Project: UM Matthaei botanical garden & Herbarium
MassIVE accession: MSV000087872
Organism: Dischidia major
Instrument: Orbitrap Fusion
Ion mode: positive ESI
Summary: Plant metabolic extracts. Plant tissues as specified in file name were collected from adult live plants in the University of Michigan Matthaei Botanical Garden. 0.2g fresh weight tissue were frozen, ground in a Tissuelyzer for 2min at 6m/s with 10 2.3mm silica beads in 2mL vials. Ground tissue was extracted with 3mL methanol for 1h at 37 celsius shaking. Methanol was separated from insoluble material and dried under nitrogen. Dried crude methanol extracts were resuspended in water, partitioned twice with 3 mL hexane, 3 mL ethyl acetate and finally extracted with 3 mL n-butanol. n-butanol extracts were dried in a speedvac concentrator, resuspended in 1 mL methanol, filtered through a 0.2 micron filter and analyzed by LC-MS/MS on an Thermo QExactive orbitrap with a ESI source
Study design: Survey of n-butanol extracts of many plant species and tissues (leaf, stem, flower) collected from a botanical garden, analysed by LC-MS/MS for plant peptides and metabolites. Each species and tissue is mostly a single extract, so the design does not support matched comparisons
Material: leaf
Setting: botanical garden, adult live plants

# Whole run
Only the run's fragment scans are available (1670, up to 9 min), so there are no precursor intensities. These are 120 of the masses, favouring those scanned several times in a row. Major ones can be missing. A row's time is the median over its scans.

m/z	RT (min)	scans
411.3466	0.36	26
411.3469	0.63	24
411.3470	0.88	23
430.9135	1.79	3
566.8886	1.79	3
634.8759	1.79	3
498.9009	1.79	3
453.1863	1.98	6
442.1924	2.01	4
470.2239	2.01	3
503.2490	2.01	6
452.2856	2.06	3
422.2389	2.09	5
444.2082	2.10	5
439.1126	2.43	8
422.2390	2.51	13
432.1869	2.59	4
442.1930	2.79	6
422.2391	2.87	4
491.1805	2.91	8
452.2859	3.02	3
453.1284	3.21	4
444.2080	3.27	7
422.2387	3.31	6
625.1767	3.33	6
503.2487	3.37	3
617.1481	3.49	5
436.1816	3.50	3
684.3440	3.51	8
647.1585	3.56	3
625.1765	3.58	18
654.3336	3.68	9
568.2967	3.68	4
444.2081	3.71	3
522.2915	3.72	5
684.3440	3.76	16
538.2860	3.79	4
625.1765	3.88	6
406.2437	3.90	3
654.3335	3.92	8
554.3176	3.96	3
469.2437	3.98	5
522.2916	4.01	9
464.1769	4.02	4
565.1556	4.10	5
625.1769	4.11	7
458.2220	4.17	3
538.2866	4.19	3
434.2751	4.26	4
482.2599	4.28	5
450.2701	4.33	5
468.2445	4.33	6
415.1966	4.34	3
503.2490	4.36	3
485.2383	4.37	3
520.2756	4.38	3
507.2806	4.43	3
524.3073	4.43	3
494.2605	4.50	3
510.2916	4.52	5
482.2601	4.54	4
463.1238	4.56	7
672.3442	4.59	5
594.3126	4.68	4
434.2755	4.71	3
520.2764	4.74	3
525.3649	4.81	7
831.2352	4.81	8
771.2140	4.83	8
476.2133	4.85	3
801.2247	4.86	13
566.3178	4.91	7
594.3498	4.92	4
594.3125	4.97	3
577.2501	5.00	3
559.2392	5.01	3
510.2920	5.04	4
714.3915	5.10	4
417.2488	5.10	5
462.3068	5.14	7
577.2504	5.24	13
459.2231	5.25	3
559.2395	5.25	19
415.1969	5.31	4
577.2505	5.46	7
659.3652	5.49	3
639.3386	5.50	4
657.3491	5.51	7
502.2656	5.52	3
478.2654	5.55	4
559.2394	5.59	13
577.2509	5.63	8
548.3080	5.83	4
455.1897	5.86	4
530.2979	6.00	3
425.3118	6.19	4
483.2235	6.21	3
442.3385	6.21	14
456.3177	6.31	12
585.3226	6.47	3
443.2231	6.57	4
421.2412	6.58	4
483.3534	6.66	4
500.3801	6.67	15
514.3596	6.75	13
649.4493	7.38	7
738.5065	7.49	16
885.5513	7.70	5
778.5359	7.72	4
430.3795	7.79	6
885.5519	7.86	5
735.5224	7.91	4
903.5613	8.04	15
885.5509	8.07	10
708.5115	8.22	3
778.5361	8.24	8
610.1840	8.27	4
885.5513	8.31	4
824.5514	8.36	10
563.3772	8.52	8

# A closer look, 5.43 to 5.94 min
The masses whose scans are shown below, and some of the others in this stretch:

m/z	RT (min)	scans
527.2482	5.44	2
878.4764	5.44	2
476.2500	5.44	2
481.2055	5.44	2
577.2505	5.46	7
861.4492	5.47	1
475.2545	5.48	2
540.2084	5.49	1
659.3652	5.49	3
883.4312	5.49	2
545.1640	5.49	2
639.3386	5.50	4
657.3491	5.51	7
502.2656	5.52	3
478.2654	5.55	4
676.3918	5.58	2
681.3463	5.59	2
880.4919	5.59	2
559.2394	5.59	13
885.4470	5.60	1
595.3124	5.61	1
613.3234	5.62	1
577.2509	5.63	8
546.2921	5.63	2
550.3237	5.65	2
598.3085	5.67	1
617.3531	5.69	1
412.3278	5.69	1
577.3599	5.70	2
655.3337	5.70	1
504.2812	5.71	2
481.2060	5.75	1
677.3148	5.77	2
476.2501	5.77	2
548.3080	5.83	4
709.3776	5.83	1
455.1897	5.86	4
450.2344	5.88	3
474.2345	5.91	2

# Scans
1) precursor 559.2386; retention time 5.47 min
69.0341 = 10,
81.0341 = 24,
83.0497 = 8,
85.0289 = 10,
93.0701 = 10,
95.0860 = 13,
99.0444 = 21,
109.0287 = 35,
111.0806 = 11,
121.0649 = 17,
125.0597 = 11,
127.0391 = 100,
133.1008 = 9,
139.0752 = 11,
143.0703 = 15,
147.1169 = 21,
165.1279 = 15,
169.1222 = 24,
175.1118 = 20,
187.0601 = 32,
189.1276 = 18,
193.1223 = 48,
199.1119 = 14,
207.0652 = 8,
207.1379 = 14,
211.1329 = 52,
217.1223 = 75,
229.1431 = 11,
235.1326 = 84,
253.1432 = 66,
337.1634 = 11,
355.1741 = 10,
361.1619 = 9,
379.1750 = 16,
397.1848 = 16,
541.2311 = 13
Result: Ion formula C26H39O13+; adduct and structure open. Confidence 0.99.
Peak formulas, by exact mass:
- 541.2311 = C26H37O12+ (H2O lost)
- 397.1848 = C20H29O8+
- 379.1750 = C20H27O7+
- 355.1741 = C18H27O7+
- 337.1634 = C18H25O6+
- 253.1432 = C14H21O4+
- 235.1326 = C14H19O3+
- 229.1431 = C12H21O4+
- 217.1223 = C14H17O2+
- 211.1329 = C12H19O3+
- 207.1379 = C13H19O2+
- 207.0652 = C11H11O4+
- 199.1119 = C14H15O+
- 193.1223 = C12H17O2+
- 189.1276 = C13H17O+
- 187.0601 = C8H11O5+
- 175.1118 = C12H15O+
- 169.1222 = C10H17O2+
- 165.1279 = C11H17O+
- 147.1169 = C11H15+
- 143.0703 = C7H11O3+
- 139.0752 = C8H11O2+
- 133.1008 = C10H13+
- 125.0597 = C7H9O2+
- 121.0649 = C8H9O+
- 111.0806 = C7H11O+
- 109.0287 = C6H5O2+
- 99.0444 = C5H7O2+
- 95.0860 = C7H11+
- 93.0701 = C7H9+
- 85.0289 = C4H5O2+
- 83.0497 = C5H7O+
- 81.0341 = C5H5O+
- 69.0341 = C4H5O+

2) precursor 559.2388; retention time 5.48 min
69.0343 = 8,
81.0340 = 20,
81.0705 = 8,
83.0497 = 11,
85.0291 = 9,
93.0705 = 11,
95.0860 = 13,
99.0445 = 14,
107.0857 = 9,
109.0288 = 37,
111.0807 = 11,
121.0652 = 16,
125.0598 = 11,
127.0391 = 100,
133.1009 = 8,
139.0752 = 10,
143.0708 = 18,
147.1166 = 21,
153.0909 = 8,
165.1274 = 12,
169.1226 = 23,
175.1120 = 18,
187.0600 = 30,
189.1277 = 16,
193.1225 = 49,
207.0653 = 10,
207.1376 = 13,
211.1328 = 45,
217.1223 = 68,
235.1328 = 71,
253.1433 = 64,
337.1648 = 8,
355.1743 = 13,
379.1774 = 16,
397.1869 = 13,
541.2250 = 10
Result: Ion formula C26H39O13+; adduct and structure open. Confidence 0.99.
Peak formulas, by exact mass:
- 397.1869 = C20H29O8+
- 379.1774 = C20H27O7+
- 355.1743 = C18H27O7+
- 337.1648 = C18H25O6+
- 253.1433 = C14H21O4+
- 235.1328 = C14H19O3+
- 217.1223 = C14H17O2+
- 211.1328 = C12H19O3+
- 207.1376 = C13H19O2+
- 207.0653 = C11H11O4+
- 193.1225 = C12H17O2+
- 189.1277 = C13H17O+
- 187.0600 = C8H11O5+
- 175.1120 = C12H15O+
- 169.1226 = C10H17O2+
- 165.1274 = C11H17O+
- 153.0909 = C9H13O2+
- 147.1166 = C11H15+
- 143.0708 = C7H11O3+
- 139.0752 = C8H11O2+
- 133.1009 = C10H13+
- 125.0598 = C7H9O2+
- 121.0652 = C8H9O+
- 111.0807 = C7H11O+
- 109.0288 = C6H5O2+
- 107.0857 = C8H11+
- 99.0445 = C5H7O2+
- 95.0860 = C7H11+
- 93.0705 = C7H9+
- 85.0291 = C4H5O2+
- 83.0497 = C5H7O+
- 81.0705 = C6H9+
- 81.0340 = C5H5O+
- 69.0343 = C4H5O+

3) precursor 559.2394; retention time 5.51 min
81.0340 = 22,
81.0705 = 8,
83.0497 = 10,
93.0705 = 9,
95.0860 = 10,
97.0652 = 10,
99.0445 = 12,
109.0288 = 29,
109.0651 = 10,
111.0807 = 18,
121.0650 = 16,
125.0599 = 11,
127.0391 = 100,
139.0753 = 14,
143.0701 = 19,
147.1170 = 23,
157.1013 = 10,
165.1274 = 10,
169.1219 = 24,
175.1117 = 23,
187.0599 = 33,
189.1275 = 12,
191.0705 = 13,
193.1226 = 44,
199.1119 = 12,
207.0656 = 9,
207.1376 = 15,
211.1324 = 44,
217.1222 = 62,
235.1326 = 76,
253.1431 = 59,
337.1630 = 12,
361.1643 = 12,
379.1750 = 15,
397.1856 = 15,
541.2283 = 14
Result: Ion formula C26H39O13+; adduct and structure open. Confidence 0.99.
Peak formulas, by exact mass:
- 541.2283 = C26H37O12+ (H2O lost)
- 397.1856 = C20H29O8+
- 379.1750 = C20H27O7+
- 361.1643 = C20H25O6+
- 253.1431 = C14H21O4+
- 235.1326 = C14H19O3+
- 217.1222 = C14H17O2+
- 211.1324 = C12H19O3+
- 207.1376 = C13H19O2+
- 207.0656 = C11H11O4+
- 199.1119 = C14H15O+
- 193.1226 = C12H17O2+
- 191.0705 = C11H11O3+
- 189.1275 = C13H17O+
- 187.0599 = C8H11O5+
- 175.1117 = C12H15O+
- 169.1219 = C10H17O2+
- 165.1274 = C11H17O+
- 157.1013 = C12H13+
- 147.1170 = C11H15+
- 143.0701 = C7H11O3+
- 139.0753 = C8H11O2+
- 125.0599 = C7H9O2+
- 121.0650 = C8H9O+
- 111.0807 = C7H11O+
- 109.0651 = C7H9O+
- 109.0288 = C6H5O2+
- 99.0445 = C5H7O2+
- 97.0652 = C6H9O+
- 95.0860 = C7H11+
- 93.0705 = C7H9+
- 83.0497 = C5H7O+
- 81.0705 = C6H9+
- 81.0340 = C5H5O+

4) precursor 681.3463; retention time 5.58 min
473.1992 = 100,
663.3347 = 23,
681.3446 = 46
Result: Ion formula probably C33H54NaO13+. Confidence 0.71.
Candidates for C33H54O13 [M+Na]+, with the chance of each:
- CC(C)(O)CCC(O)C(C)(O)C1CCC2(O)C3=CC(=O)C4(O)CC(OC5OC(CO)C(O)C(O)C5O)C(O)CC4(C)C3CCC12C: 0.15
- none of these: 0.85
Peak formulas, by exact mass:
- 681.3446 = C33H54NaO13+ (precursor)
- 663.3347 = C33H52NaO12+ (H2O lost)
- 473.1992 = C20H34NaO11+

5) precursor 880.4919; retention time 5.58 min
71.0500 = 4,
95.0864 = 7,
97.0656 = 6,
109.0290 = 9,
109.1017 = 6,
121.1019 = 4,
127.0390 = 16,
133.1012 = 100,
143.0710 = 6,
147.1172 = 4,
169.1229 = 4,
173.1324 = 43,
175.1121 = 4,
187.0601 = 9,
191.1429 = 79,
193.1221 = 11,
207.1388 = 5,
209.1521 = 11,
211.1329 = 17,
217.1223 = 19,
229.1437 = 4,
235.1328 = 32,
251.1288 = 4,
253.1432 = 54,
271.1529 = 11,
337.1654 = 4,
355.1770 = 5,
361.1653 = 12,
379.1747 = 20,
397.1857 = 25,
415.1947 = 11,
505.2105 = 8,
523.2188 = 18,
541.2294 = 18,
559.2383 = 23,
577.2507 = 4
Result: Small ions: 173.1324 C13H17+, 143.0710 C7H11O3+, 133.1012 C10H13+, 109.1017 C8H13+, 109.0290 C6H5O2+, 97.0656 C6H9O+, 95.0864 C7H11+.

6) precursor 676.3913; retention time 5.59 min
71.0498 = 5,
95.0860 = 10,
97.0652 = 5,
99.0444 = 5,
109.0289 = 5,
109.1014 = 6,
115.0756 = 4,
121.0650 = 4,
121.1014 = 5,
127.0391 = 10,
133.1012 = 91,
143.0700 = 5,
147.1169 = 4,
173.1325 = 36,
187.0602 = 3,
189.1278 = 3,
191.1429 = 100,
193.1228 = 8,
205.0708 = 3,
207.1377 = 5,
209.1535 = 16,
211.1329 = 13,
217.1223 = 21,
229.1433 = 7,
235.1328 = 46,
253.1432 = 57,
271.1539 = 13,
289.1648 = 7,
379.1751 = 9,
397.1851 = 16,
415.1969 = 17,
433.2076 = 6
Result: Ion formula probably C33H58NO13+. This ion alone may not settle the call. Confidence 0.70.
Peak formulas, by exact mass:
- 433.2076 = C20H33O10+
- 415.1969 = C20H31O9+
- 397.1851 = C20H29O8+
- 289.1648 = C14H25O6+
- 271.1539 = C14H23O5+
- 253.1432 = C14H21O4+
- 235.1328 = C14H19O3+
- 229.1433 = C12H21O4+
- 217.1223 = C14H17O2+
- 211.1329 = C12H19O3+
- 209.1535 = C13H21O2+
- 207.1377 = C13H19O2+
- 193.1228 = C12H17O2+
- 191.1429 = C13H19O+
- 173.1325 = C13H17+
- 143.0700 = C7H11O3+
- 133.1012 = C10H13+
- 121.1014 = C9H13+
- 109.1014 = C8H13+
- 109.0289 = C6H5O2+
- 99.0444 = C5H7O2+
- 97.0652 = C6H9O+
- 95.0860 = C7H11+
- 71.0498 = C4H7O+

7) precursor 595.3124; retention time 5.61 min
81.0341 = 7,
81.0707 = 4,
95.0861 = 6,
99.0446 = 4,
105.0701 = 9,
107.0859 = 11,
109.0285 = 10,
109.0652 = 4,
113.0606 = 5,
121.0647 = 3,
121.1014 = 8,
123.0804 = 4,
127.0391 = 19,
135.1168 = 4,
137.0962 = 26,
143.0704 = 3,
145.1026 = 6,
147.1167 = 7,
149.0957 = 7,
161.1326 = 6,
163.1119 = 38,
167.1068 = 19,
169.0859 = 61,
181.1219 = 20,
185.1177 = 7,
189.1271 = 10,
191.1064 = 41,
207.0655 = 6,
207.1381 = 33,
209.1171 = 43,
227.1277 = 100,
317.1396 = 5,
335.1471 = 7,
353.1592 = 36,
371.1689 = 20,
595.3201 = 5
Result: Ion formula C31H47O11+; adduct and structure open. This ion alone may not settle the call. Confidence 0.91.
Peak formulas, by exact mass:
- 371.1689 = C18H27O8+
- 353.1592 = C18H25O7+
- 317.1396 = C18H21O5+
- 227.1277 = C12H19O4+
- 209.1171 = C12H17O3+
- 207.1381 = C13H19O2+
- 207.0655 = C11H11O4+
- 191.1064 = C12H15O2+
- 189.1271 = C13H17O+
- 185.1177 = C10H17O3+
- 181.1219 = C11H17O2+
- 169.0859 = C9H13O3+
- 167.1068 = C10H15O2+
- 163.1119 = C11H15O+
- 161.1326 = C12H17+
- 149.0957 = C10H13O+
- 147.1167 = C11H15+
- 137.0962 = C9H13O+
- 121.1014 = C9H13+
- 113.0606 = C6H9O2+
- 109.0652 = C7H9O+
- 109.0285 = C6H5O2+
- 107.0859 = C8H11+
- 105.0701 = C8H9+
- 95.0861 = C7H11+
- 81.0341 = C5H5O+

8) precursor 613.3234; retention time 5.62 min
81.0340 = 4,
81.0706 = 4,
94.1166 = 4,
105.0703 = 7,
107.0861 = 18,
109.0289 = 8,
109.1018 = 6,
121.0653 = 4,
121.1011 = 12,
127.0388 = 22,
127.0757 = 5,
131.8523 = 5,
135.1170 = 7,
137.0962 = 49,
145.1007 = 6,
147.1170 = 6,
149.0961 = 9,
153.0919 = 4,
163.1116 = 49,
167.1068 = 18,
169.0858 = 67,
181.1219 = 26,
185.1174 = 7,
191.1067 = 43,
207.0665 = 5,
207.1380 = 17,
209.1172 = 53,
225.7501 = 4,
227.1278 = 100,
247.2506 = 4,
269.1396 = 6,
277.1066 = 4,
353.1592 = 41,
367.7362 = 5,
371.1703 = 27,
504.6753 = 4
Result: Ion formula C31H49O12+; adduct and structure open. Confidence 0.96.
Peak formulas, by exact mass:
- 371.1703 = C18H27O8+
- 353.1592 = C18H25O7+
- 277.1066 = C15H17O5+
- 269.1396 = C14H21O5+
- 227.1278 = C12H19O4+
- 209.1172 = C12H17O3+
- 207.1380 = C13H19O2+
- 191.1067 = C12H15O2+
- 185.1174 = C10H17O3+
- 181.1219 = C11H17O2+
- 169.0858 = C9H13O3+
- 167.1068 = C10H15O2+
- 163.1116 = C11H15O+
- 149.0961 = C10H13O+
- 147.1170 = C11H15+
- 145.1007 = C11H13+
- 137.0962 = C9H13O+
- 135.1170 = C10H15+
- 127.0757 = C7H11O2+
- 121.1011 = C9H13+
- 121.0653 = C8H9O+
- 109.1018 = C8H13+
- 109.0289 = C6H5O2+
- 107.0861 = C8H11+
- 105.0703 = C8H9+
- 81.0706 = C6H9+
- 81.0340 = C5H5O+

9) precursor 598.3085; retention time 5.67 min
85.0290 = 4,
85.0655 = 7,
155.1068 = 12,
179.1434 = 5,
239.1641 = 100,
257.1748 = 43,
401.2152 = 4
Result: Small ions: 155.1068 C9H15O2+, 85.0655 C5H9O+.

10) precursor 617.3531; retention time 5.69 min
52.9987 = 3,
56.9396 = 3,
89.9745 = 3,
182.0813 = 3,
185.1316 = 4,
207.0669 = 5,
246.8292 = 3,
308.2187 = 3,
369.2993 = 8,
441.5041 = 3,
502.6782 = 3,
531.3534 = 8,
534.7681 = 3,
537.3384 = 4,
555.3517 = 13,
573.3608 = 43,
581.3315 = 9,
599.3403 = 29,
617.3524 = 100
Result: C29H54NaO12+; most likely C29H54O12 as [M+Na]+. No structure assigned. Confidence 0.72.
Peak formulas, by exact mass:
- 617.3524 = C29H54NaO12+ (precursor)
- 599.3403 = C29H52NaO11+ (H2O lost)
- 573.3608 = C28H54NaO10+ (CO2 lost)
- 555.3517 = C28H52NaO9+ (CH2O3 lost)
- 537.3384 = C28H50NaO8+ (CH4O4 lost)

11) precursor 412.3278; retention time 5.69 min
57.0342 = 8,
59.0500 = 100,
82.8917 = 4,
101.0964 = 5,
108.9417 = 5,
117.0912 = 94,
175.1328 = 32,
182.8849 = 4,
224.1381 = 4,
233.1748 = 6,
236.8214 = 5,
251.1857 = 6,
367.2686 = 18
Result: C20H46NO7+; most likely C20H42O7 as [M+NH4]+. No structure assigned. Confidence 0.97. Class: Organooxygen compounds.
Candidates for C20H42O7 [M+NH4]+, with the chance of each:
- CCOC(C)COC(C)COC(C)COC(C)COC(C)COC(C)CO: 0.24
- CCOCC(C)OCC(C)OCC(C)OCC(C)OCC(C)OCC(C)O: 0.20
- none of these: 0.56
Peak formulas, by exact mass:
- 367.2686 = C18H39O7+ (C2H7N lost)
- 251.1857 = C12H27O5+
- 175.1328 = C9H19O3+
- 117.0912 = C6H13O2+
- 101.0964 = C6H13O+
- 59.0500 = C3H7O+
- 57.0342 = C3H5O+

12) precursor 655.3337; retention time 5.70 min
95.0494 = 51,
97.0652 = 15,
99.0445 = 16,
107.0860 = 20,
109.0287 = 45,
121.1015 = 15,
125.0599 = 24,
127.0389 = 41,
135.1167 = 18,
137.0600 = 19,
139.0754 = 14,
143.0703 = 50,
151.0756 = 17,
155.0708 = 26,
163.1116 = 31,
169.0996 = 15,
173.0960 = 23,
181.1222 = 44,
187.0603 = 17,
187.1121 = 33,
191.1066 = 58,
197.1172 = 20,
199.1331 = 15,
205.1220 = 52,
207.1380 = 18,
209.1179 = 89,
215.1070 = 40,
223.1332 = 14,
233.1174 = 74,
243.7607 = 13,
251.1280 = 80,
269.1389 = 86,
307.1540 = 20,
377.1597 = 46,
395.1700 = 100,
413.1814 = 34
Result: Ion formula probably C33H51O13+. A better scan would help confirm this. Confidence 0.78.
Peak formulas, by exact mass:
- 413.1814 = C20H29O9+
- 395.1700 = C20H27O8+
- 377.1597 = C20H25O7+
- 307.1540 = C17H23O5+
- 269.1389 = C14H21O5+
- 251.1280 = C14H19O4+
- 233.1174 = C14H17O3+
- 223.1332 = C13H19O3+
- 215.1070 = C14H15O2+
- 209.1179 = C12H17O3+
- 207.1380 = C13H19O2+
- 205.1220 = C13H17O2+
- 199.1331 = C11H19O3+
- 197.1172 = C11H17O3+
- 191.1066 = C12H15O2+
- 187.1121 = C13H15O+
- 187.0603 = C8H11O5+
- 181.1222 = C11H17O2+
- 173.0960 = C12H13O+
- 163.1116 = C11H15O+
- 155.0708 = C8H11O3+
- 151.0756 = C9H11O2+
- 143.0703 = C7H11O3+
- 139.0754 = C8H11O2+
- 137.0600 = C8H9O2+
- 135.1167 = C10H15+
- 125.0599 = C7H9O2+
- 121.1015 = C9H13+
- 109.0287 = C6H5O2+
- 107.0860 = C8H11+
- 99.0445 = C5H7O2+
- 97.0652 = C6H9O+
- 95.0494 = C6H7O+

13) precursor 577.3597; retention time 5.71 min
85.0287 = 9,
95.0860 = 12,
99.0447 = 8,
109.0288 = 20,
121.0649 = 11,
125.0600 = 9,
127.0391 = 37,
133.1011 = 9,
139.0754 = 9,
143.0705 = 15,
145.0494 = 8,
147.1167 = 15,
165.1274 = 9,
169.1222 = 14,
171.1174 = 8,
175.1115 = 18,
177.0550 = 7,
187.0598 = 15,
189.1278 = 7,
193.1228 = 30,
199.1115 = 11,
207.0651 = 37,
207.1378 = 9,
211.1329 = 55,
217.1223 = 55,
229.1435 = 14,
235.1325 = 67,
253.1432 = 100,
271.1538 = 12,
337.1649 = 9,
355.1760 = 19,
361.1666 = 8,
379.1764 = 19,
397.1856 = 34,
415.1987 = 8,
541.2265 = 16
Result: Ranked ion formulas (unconfirmed): C30H49N4O7+, score 0.15. Small ions: 171.1174 C13H15+, 147.1167 C11H15+, 143.0705 C7H11O3+, 133.1011 C10H13+, 125.0600 C7H9O2+, 121.0649 C8H9O+, 109.0288 C6H5O2+, 99.0447 C5H7O2+, 95.0860 C7H11+, 85.0287 C4H5O2+.

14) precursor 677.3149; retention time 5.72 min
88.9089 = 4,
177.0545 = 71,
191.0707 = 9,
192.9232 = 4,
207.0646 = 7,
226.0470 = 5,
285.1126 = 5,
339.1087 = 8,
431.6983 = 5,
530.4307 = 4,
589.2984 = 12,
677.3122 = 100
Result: Ion formula probably C33H50NaO13+. This ion alone may not settle the call. Confidence 0.73.
Peak formulas, by exact mass:
- 677.3122 = C33H50NaO13+ (precursor)
- 339.1087 = C16H19O8+
- 285.1126 = C17H17O4+
- 207.0646 = C11H11O4+
- 191.0707 = C11H11O3+
- 177.0545 = C10H9O3+

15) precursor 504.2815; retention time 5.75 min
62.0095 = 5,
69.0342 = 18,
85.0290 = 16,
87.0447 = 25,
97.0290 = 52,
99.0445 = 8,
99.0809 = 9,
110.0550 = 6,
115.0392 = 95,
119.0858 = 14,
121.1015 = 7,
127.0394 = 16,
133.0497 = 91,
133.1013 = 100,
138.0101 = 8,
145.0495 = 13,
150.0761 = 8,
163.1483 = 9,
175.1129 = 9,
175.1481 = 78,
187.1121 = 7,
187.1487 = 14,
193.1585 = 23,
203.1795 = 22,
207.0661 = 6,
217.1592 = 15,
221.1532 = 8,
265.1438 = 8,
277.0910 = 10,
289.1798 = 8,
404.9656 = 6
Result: C24H42NO10+; most likely C24H38O10 as [M+NH4]+. No structure assigned. Confidence 0.85. Class: Prenol lipids. A better scan would help confirm this.
Peak formulas, by exact mass:
- 277.0910 = C11H17O8+
- 265.1438 = C15H21O4+
- 221.1532 = C14H21O2+
- 217.1592 = C15H21O+
- 207.0661 = C11H11O4+
- 203.1795 = C15H23+
- 193.1585 = C13H21O+
- 187.1487 = C14H19+
- 187.1121 = C13H15O+
- 175.1481 = C13H19+
- 175.1129 = C12H15O+
- 163.1483 = C12H19+
- 150.0761 = C5H12NO4+
- 145.0495 = C6H9O4+
- 133.1013 = C10H13+
- 133.0497 = C5H9O4+
- 121.1015 = C9H13+
- 119.0858 = C9H11+
- 115.0392 = C5H7O3+
- 99.0809 = C6H11O+
- 99.0445 = C5H7O2+
- 97.0290 = C5H5O2+
- 87.0447 = C4H7O2+
- 85.0290 = C4H5O2+
- 69.0342 = C4H5O+

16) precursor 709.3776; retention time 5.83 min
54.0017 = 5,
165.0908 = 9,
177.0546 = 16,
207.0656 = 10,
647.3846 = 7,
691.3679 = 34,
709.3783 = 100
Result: Ion formula probably C35H58NaO13+. Confidence 0.57.
Candidates for C35H58O13 [M+Na]+, with the chance of each:
- CCCCCC(O)C1C(=O)OC(C)C(O)C=CC=CC=CC=CC2OC2(C)C(O)C(O)C(O)CC(O)CC(O)CC(O)CC(O)CC1O: 0.11
- none of these: 0.89
Peak formulas, by exact mass:
- 709.3783 = C35H58NaO13+ (precursor)
- 691.3679 = C35H56NaO12+ (H2O lost)
- 207.0656 = C11H11O4+
- 177.0546 = C10H9O3+
- 165.0908 = C10H13O2+

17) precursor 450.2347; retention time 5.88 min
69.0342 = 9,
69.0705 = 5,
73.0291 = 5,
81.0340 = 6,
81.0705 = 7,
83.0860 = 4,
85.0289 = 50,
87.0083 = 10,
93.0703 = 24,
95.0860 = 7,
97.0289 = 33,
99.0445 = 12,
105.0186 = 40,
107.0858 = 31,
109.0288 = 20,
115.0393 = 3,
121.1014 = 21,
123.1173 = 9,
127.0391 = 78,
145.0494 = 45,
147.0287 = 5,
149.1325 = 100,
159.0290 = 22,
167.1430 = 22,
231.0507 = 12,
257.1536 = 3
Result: C20H36NO10+; most likely C20H32O10 as [M+NH4]+. No structure assigned. Confidence 0.99.
Peak formulas, by exact mass:
- 231.0507 = C9H11O7+
- 167.1430 = C11H19O+
- 159.0290 = C6H7O5+
- 149.1325 = C11H17+
- 147.0287 = C5H7O5+
- 145.0494 = C6H9O4+
- 123.1173 = C9H15+
- 121.1014 = C9H13+
- 109.0288 = C6H5O2+
- 107.0858 = C8H11+
- 105.0186 = C3H5O4+
- 99.0445 = C5H7O2+
- 97.0289 = C5H5O2+
- 95.0860 = C7H11+
- 93.0703 = C7H9+
- 87.0083 = C3H3O3+
- 85.0289 = C4H5O2+
- 81.0705 = C6H9+
- 81.0340 = C5H5O+
- 73.0291 = C3H5O2+
- 69.0705 = C5H9+
- 69.0342 = C4H5O+

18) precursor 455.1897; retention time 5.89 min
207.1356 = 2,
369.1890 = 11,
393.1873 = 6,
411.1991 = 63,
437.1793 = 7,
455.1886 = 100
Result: Comes out with scan 17, and the two masses fit one molecule, C20H32O10, as [M+NH4]+ there and [M+Na]+ here. So this ion is probably C20H32NaO10+.
Peak formulas, by exact mass:
- 455.1886 = C20H32NaO10+ (precursor)
- 437.1793 = C20H30NaO9+ (H2O lost)
- 411.1991 = C19H32NaO8+ (CO2 lost)
- 393.1873 = C19H30NaO7+ (CH2O3 lost)
- 369.1890 = C17H30NaO7+ (C3H2O3 lost)

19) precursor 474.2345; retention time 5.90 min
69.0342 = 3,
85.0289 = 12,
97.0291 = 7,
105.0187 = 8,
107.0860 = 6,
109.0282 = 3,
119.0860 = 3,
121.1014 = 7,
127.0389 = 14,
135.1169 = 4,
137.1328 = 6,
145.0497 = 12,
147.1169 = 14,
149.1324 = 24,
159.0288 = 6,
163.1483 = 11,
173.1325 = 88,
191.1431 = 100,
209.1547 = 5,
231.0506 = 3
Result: C22H36NO10+; most likely C22H32O10 as [M+NH4]+. No structure assigned. Confidence 0.89.
Peak formulas, by exact mass:
- 209.1547 = C13H21O2+
- 191.1431 = C13H19O+
- 173.1325 = C13H17+
- 163.1483 = C12H19+
- 159.0288 = C6H7O5+
- 149.1324 = C11H17+
- 147.1169 = C11H15+
- 145.0497 = C6H9O4+
- 137.1328 = C10H17+
- 121.1014 = C9H13+
- 107.0860 = C8H11+
- 105.0187 = C3H5O4+
- 97.0291 = C5H5O2+
- 85.0289 = C4H5O2+

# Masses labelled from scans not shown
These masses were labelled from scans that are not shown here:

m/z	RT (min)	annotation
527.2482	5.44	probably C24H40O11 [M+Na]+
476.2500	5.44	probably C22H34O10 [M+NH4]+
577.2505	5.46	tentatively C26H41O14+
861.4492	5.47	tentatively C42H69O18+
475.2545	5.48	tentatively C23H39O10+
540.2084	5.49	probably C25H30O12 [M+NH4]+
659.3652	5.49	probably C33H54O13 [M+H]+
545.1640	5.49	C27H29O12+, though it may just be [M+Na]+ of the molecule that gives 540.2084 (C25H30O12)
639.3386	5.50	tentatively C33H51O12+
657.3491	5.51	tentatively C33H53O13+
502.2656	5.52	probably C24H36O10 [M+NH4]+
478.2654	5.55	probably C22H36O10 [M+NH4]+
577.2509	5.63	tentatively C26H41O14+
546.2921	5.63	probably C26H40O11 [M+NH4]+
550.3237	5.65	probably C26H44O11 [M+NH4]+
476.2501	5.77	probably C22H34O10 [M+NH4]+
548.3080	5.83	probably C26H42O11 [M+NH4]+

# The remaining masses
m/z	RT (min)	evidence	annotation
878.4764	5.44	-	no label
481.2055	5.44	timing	probably [M+Na]+ of the molecule that gives 476.2500 (C22H34O10)
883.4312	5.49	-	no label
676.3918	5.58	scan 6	tentatively C33H58NO13+
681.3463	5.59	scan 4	tentatively C33H54NaO13+
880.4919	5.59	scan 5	no label
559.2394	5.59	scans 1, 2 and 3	C26H39O13+
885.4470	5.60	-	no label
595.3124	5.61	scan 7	probably C31H47O11+
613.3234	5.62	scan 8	C31H49O12+
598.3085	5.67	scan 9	no label
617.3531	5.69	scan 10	probably C29H54O12 [M+Na]+
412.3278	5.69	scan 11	probably C20H42O7 [M+NH4]+
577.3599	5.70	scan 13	no label
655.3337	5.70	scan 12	tentatively C33H51O13+
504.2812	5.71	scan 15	probably C24H38O10 [M+NH4]+
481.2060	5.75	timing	probably [M+Na]+ of the molecule that gives 476.2501 (C22H34O10)
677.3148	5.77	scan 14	tentatively C33H50NaO13+
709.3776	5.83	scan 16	tentatively C35H58NaO13+
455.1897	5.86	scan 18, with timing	probably [M+Na]+ of the molecule that gives 450.2344 (C20H32O10)
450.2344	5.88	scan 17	probably C20H32O10 [M+NH4]+
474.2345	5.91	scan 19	probably C22H32O10 [M+NH4]+

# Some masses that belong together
- At 5.44 min, 2 masses probably come from one molecule, C22H34O10: 476.2500 [M+NH4]+ and 481.2055 [M+Na]+.
- At 5.77 min, 2 masses probably come from one molecule, C22H34O10: 476.2501 [M+NH4]+ and 481.2060 [M+Na]+.
- At 5.88 min, 2 masses probably come from one molecule, C20H32O10: 450.2344 [M+NH4]+ and 455.1897 [M+Na]+.